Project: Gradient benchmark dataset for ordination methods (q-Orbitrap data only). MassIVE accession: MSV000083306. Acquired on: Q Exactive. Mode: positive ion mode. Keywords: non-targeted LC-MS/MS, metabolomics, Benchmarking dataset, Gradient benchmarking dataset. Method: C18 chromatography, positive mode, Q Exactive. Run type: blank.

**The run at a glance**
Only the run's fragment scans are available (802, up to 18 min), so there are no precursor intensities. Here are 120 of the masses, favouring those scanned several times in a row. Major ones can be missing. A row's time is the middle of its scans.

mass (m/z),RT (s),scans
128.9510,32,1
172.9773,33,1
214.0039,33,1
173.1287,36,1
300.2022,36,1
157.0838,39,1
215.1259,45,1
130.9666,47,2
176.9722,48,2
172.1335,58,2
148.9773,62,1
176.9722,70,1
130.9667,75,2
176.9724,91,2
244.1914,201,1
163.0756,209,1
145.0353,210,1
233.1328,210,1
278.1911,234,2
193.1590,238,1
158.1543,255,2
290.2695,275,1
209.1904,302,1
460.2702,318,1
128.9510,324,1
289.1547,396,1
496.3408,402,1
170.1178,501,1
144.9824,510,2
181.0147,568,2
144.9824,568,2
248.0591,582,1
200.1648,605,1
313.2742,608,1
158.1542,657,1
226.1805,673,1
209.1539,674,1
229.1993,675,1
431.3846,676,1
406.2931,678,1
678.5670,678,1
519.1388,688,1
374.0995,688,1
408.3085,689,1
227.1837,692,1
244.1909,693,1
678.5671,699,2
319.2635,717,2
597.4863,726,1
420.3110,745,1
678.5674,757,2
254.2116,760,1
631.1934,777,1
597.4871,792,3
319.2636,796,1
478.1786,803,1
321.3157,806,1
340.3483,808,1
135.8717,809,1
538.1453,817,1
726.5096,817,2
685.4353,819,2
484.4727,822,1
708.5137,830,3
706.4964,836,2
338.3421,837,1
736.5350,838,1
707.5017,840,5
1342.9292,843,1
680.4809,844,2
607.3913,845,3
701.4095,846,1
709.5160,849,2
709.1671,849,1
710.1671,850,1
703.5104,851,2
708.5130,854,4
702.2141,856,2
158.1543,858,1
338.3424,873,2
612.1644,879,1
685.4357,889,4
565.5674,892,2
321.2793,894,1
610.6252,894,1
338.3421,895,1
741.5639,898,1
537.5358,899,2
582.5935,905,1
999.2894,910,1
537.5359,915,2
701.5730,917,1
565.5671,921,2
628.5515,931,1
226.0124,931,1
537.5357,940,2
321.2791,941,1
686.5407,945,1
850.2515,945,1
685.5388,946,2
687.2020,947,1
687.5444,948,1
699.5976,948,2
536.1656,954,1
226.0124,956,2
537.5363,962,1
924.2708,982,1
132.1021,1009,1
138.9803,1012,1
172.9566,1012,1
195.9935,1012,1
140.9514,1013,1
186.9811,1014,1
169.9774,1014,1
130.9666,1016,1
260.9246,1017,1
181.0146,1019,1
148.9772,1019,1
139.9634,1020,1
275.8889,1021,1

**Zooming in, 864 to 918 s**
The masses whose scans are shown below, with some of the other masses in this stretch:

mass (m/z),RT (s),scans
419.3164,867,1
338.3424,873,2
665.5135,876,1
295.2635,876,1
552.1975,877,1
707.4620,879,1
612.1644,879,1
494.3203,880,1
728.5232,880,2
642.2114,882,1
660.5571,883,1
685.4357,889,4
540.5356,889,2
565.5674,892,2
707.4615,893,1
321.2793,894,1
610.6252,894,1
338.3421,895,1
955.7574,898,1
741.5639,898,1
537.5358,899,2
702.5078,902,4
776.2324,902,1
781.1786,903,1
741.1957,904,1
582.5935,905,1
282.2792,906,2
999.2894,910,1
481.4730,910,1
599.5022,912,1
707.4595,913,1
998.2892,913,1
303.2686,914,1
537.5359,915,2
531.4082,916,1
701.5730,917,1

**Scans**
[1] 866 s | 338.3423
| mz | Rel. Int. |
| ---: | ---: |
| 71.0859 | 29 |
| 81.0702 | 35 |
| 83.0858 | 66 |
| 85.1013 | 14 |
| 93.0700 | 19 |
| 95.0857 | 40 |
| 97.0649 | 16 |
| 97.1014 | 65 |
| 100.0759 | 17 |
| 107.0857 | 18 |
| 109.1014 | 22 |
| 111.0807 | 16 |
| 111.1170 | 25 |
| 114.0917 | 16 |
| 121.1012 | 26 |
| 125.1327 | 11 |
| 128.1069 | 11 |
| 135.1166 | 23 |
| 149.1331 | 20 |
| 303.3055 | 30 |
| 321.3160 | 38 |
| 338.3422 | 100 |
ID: Precursor loses NH3 to 321.3160, H2O + NH3 to 303.3055. Ion C22H44NO+, likely [M+H]+ of C22H43NO; structure open. Estimated probability 0.97. Class: Fatty Acyls.

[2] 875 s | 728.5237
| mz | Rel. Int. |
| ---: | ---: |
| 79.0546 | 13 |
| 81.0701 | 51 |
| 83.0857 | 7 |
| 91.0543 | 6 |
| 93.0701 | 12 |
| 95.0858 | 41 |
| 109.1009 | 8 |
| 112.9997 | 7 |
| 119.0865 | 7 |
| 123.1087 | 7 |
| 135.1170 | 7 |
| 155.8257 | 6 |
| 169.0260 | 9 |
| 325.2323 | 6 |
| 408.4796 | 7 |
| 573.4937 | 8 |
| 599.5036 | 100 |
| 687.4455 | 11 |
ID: Likely CCCCCC=CCC=CCCCCCCCC(=O)OCC(COP(=O)(O)OC)OC(=O)CCCCCCCC=CCC=CCCCCC or a close isomer (C40H71O8P, [M+NH4]+). Estimated probability 0.71.

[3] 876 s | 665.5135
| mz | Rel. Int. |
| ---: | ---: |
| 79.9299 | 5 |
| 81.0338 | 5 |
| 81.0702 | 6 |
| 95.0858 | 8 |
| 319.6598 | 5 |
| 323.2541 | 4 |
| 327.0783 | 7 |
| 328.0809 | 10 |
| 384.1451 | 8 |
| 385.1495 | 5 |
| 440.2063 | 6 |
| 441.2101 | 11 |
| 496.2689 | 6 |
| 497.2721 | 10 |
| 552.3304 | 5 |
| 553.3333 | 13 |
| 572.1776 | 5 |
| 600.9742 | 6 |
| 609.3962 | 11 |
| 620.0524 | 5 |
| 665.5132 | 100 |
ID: Ion formula probably C41H70NaO5+. This ion alone may not settle the call.

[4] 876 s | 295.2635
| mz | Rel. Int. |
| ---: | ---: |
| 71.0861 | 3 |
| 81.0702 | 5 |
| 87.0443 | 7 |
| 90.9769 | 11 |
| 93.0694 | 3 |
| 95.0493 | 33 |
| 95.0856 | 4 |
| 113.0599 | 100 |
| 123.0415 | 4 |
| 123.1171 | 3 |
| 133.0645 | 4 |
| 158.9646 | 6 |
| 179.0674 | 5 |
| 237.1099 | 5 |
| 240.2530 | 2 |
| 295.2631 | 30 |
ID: The ion is C19H35O2+. Estimated probability 1.00.

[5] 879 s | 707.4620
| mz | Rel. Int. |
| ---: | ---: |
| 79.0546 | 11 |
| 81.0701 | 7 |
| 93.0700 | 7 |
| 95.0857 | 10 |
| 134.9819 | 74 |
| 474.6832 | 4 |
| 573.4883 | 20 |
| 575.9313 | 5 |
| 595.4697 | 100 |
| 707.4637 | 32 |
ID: Ion C38H69NaO8P+, likely [M+Na]+ of C38H69O8P; structure open. Estimated probability 0.93. Class: Glycerophospholipids.

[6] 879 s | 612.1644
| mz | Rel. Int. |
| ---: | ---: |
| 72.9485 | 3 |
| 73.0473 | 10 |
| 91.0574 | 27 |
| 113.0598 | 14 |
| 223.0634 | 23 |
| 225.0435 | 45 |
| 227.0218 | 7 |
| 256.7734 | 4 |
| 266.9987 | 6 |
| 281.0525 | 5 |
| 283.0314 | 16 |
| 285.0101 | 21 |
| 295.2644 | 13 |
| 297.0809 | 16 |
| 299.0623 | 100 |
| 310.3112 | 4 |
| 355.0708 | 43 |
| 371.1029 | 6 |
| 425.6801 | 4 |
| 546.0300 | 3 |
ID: Likely siloxane background ion. Estimated probability 0.95.

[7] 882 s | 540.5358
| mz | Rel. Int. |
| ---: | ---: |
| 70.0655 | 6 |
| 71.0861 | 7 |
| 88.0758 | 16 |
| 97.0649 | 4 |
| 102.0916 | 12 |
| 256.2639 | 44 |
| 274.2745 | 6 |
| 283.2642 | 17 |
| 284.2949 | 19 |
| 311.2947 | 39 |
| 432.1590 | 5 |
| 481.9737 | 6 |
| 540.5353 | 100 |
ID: The ion is C34H70NO3+. Estimated probability 0.99.

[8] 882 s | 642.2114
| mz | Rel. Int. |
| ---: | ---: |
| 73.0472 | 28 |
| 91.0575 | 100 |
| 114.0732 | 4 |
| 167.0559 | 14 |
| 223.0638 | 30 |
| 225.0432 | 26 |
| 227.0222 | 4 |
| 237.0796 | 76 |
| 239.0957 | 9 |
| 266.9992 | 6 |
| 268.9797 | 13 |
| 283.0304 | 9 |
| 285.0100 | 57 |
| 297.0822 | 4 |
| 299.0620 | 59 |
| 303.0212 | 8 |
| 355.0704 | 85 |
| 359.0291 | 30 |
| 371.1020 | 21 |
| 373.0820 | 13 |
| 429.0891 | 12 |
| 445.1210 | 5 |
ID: Likely siloxane background ion. Estimated probability 0.95.

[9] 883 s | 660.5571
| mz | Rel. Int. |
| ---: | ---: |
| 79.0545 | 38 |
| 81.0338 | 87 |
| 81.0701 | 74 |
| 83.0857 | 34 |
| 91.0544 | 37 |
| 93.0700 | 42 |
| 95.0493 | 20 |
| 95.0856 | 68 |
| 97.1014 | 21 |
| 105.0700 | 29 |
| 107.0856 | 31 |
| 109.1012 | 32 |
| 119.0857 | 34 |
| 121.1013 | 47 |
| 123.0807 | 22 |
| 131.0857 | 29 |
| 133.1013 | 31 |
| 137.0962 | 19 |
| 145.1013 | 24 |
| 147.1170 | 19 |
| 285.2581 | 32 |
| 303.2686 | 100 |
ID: Ion C41H74NO5+, likely [M+NH4]+ of C41H70O5; structure open. Estimated probability 0.92.

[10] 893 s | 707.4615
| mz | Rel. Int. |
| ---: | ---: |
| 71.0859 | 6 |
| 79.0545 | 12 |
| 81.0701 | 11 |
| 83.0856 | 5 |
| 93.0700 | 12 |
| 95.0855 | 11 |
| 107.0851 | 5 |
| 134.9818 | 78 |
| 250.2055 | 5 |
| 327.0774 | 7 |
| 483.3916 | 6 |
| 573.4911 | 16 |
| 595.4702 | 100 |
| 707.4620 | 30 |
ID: Ion C38H69NaO8P+, likely [M+Na]+ of C38H69O8P; structure open. Estimated probability 0.92. Class: Glycerophospholipids.

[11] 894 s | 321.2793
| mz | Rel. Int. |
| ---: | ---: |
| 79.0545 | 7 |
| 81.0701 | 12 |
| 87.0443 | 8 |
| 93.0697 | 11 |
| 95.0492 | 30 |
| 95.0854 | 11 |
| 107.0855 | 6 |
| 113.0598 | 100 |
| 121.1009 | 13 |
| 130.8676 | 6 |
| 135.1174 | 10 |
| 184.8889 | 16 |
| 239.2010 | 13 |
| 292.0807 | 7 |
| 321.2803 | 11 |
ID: The ion is C21H37O2+. Estimated probability 1.00.

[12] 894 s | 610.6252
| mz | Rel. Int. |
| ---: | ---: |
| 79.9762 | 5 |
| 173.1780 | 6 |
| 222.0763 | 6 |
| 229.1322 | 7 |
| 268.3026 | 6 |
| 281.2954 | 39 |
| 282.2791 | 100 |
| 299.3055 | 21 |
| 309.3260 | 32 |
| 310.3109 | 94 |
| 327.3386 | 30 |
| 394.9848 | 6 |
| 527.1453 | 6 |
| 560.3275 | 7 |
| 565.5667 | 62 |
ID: Precursor loses C2H7N to 565.5667. Candidate ion formulas, none certain: C38H80N3O2+, score 0.74. Top candidate: [M+H]+ of C38H79N3O2.

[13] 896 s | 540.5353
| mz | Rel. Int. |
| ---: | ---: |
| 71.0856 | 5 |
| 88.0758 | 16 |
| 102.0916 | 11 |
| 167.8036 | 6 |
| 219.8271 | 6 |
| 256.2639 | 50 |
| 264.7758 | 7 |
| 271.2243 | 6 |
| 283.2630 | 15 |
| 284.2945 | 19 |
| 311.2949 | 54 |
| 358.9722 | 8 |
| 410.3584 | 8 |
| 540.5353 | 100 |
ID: The ion is C34H70NO3+. Estimated probability 0.99.

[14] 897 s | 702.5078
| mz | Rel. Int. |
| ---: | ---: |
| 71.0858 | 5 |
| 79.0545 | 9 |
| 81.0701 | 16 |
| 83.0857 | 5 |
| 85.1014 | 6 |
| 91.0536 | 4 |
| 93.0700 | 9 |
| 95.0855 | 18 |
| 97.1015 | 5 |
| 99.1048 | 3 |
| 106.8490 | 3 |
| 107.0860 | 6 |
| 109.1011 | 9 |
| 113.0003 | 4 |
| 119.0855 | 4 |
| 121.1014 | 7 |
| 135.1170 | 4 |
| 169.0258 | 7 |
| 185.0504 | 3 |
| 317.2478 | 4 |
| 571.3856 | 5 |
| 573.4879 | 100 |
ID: The ion is C38H73NO8P+. Estimated probability 0.99. Class: Glycerophospholipids.

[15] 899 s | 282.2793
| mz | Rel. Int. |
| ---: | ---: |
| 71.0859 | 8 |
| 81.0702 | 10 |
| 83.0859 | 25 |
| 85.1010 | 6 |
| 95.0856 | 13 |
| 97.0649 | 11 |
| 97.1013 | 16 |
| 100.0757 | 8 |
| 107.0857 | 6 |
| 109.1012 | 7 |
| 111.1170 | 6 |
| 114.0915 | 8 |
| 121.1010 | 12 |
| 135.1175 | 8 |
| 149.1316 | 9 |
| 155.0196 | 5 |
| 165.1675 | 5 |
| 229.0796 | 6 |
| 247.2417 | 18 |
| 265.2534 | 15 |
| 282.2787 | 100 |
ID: The ion is C18H36NO+. Estimated probability 1.00. Class: Fatty Acyls. May be an in-source fragment.

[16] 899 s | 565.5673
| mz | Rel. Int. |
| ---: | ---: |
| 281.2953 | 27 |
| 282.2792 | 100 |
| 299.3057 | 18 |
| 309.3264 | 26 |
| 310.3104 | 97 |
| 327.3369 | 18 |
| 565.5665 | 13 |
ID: Likely N-[2-(hexadecanoylamino)ethyl]octadecanamide, CCCCCCCCCCCCCCCCCC(=O)NCCNC(=O)CCCCCCCCCCCCCCC or a close isomer (C36H72N2O2, [M+H]+). Estimated probability 0.73. Class: Fatty Acyls.

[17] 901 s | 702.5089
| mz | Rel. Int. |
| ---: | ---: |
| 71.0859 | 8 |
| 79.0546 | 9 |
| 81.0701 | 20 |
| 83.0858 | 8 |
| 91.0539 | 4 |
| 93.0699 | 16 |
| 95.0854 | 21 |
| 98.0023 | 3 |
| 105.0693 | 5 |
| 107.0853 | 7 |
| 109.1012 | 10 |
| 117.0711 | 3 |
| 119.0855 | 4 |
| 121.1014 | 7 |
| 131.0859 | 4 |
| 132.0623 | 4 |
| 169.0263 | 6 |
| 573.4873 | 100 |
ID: The ion is C38H73NO8P+. Estimated probability 0.99. Class: Glycerophospholipids.

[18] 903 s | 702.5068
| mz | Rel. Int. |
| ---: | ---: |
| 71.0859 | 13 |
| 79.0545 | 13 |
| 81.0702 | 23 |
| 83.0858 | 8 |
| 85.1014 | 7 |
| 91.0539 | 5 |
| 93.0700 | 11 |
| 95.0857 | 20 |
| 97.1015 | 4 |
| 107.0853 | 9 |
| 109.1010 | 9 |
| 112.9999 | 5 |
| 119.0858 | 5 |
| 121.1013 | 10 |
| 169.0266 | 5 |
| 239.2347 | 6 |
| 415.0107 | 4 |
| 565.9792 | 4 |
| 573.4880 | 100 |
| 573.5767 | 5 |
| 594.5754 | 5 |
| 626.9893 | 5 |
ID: Tentatively CCC=CCC=CCC=CCCCCCCCC(=O)OC(COC(=O)CCCCCCCCCCCCCCC)COP(=O)(O)OC or a related isomer (C38H69O8P, [M+NH4]+). Estimated probability 0.60. Class: Glycerophospholipids.

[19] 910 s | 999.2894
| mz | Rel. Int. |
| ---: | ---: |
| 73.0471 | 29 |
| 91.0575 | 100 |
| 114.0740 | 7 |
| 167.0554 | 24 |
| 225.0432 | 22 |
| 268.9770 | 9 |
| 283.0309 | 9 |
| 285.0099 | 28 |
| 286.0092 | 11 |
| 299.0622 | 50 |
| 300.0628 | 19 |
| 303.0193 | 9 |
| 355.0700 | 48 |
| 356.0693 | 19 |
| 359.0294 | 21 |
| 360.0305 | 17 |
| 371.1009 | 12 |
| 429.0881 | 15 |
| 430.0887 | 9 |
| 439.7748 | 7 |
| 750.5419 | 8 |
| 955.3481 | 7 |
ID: Likely siloxane background ion. Estimated probability 0.95.

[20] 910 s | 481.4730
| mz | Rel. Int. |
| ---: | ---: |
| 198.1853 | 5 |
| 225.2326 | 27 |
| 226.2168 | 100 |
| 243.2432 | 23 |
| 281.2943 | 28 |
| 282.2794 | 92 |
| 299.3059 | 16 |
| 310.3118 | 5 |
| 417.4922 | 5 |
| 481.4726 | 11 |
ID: Ion C30H61N2O2+, likely [M+H]+ of C30H60N2O2; structure open. Estimated probability 0.96.
Structure candidates for C30H60N2O2 [M+H]+, most likely first: CCCCCCCCCCCCCCCC(=O)NCCNC(=O)CCCCCCCCCCC (in silico) 0.18 | other 0.82

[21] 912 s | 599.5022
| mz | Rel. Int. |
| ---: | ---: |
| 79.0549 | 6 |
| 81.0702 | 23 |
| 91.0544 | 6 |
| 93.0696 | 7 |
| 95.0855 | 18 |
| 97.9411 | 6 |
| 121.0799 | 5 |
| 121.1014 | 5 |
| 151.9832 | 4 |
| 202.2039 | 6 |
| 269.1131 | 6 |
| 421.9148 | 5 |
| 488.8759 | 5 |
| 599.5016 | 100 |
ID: Ion formula probably C37H68NaO4+. Estimated probability 0.59.

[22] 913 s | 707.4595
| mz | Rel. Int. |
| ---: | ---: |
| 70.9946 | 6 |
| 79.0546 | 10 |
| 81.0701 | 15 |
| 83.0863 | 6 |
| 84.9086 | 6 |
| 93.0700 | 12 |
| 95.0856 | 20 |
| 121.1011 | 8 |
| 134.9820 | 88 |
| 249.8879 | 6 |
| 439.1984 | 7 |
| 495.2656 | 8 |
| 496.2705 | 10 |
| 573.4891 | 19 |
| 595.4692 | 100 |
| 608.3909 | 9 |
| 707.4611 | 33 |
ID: Fragments with one fitting formula: 121.1011 C9H13+, 95.0856 C7H11+, 93.0700 C7H9+, 81.0701 C6H9+, 79.0546 C6H7+.

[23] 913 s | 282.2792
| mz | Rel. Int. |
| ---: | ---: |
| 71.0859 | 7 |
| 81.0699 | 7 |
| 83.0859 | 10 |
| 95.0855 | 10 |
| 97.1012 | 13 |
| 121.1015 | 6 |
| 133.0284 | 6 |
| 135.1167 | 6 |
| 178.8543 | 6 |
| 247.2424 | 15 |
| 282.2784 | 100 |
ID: The ion is C18H36NO+. May be an in-source fragment. Estimated probability 0.98.

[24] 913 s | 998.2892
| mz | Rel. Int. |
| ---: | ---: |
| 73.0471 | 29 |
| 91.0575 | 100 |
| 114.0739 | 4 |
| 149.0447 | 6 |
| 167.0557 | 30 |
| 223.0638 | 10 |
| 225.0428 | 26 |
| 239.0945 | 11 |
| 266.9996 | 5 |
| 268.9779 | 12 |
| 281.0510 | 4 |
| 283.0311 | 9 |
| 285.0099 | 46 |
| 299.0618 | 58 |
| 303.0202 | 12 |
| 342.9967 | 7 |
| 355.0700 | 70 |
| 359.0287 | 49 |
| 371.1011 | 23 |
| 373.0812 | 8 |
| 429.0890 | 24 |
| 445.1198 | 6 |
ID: Likely siloxane background ion. Estimated probability 0.95.

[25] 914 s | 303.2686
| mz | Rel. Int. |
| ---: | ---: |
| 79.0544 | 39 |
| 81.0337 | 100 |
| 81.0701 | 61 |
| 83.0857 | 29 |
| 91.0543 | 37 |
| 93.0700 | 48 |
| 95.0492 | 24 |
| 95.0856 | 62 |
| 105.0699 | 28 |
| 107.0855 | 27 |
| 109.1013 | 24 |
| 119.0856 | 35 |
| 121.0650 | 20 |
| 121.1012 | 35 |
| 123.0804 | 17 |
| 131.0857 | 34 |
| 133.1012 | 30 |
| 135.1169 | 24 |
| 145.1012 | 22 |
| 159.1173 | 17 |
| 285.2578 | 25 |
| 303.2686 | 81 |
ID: The ion is C21H35O+. Estimated probability 1.00.
Structure candidates for C21H34O [M+H]+, most likely first: 2-[(8Z,11Z)-heptadeca-8,11-dienyl]furan, CCCCCC=CCC=CCCCCCCCc1ccco1 0.11 | other 0.89

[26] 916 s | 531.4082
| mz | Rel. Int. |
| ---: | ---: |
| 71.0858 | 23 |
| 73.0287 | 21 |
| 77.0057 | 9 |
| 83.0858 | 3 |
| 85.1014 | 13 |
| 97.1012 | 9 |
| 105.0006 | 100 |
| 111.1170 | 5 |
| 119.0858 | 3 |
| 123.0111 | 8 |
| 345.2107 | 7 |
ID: Level 3: C30H58O5S | [M+H]+ | CCCCCCCCCCCCOC(=O)CCSCCC(=O)OCCCCCCC(O)CCCCC or isomer The spectrum does not place double bonds or branches. Class: Carboxylic acids and derivatives.

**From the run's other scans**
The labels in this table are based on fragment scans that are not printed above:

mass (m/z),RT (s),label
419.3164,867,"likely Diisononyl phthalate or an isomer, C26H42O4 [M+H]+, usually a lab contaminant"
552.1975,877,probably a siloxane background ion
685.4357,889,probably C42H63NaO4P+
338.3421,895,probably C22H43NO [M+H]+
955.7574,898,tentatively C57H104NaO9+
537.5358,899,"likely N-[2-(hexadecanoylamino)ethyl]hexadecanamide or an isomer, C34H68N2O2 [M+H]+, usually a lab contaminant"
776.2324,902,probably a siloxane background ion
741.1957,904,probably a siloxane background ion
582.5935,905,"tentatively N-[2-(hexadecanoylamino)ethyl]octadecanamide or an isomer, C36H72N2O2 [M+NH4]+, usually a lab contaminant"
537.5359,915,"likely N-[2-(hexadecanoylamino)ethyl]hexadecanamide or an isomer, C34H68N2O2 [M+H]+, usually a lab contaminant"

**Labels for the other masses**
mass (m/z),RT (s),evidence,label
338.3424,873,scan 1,probably C22H43NO [M+H]+
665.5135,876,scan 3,tentatively C41H70NaO5+
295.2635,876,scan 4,C19H35O2+
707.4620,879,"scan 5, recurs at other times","probably C38H69O8P [M+Na]+ (perhaps background, or a peak's tail)"
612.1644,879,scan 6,probably a siloxane background ion
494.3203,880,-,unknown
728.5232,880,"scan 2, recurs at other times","likely CCCCCC=CCC=CCCCCCCCC(=O)OCC(COP(=O)(O)OC)OC(=O)CCCCCCCC=CCC=CCCCCC or an isomer, C40H71O8P [M+NH4]+ (perhaps background, or a peak's tail)"
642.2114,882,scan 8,probably a siloxane background ion
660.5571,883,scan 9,probably C41H70O5 [M+NH4]+
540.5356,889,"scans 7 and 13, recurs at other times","C34H70NO3+ (perhaps background, or a peak's tail)"
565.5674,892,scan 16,"likely N-[2-(hexadecanoylamino)ethyl]octadecanamide or an isomer, C36H72N2O2 [M+H]+, usually a lab contaminant"
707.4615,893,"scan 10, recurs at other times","probably C38H69O8P [M+Na]+ (perhaps background, or a peak's tail)"
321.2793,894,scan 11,C21H37O2+
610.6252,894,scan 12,unknown
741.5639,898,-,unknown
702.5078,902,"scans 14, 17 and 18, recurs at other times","tentatively CCC=CCC=CCC=CCCCCCCCC(=O)OC(COC(=O)CCCCCCCCCCCCCCC)COP(=O)(O)OC or an isomer, C38H69O8P [M+NH4]+ (perhaps background, or a peak's tail)"
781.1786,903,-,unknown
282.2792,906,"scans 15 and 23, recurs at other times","C18H36NO+ (perhaps background, or a peak's tail)"
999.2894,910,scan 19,probably a siloxane background ion
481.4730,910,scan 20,probably C30H60N2O2 [M+H]+
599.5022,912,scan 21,tentatively C37H68NaO4+
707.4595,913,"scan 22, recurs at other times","unknown (perhaps background, or a peak's tail)"
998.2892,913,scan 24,probably a siloxane background ion
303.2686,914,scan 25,C21H35O+
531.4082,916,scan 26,"tentatively CCCCCCCCCCCCOC(=O)CCSCCC(=O)OCCCCCCC(O)CCCCC or an isomer, C30H58O5S [M+H]+, usually a lab contaminant"
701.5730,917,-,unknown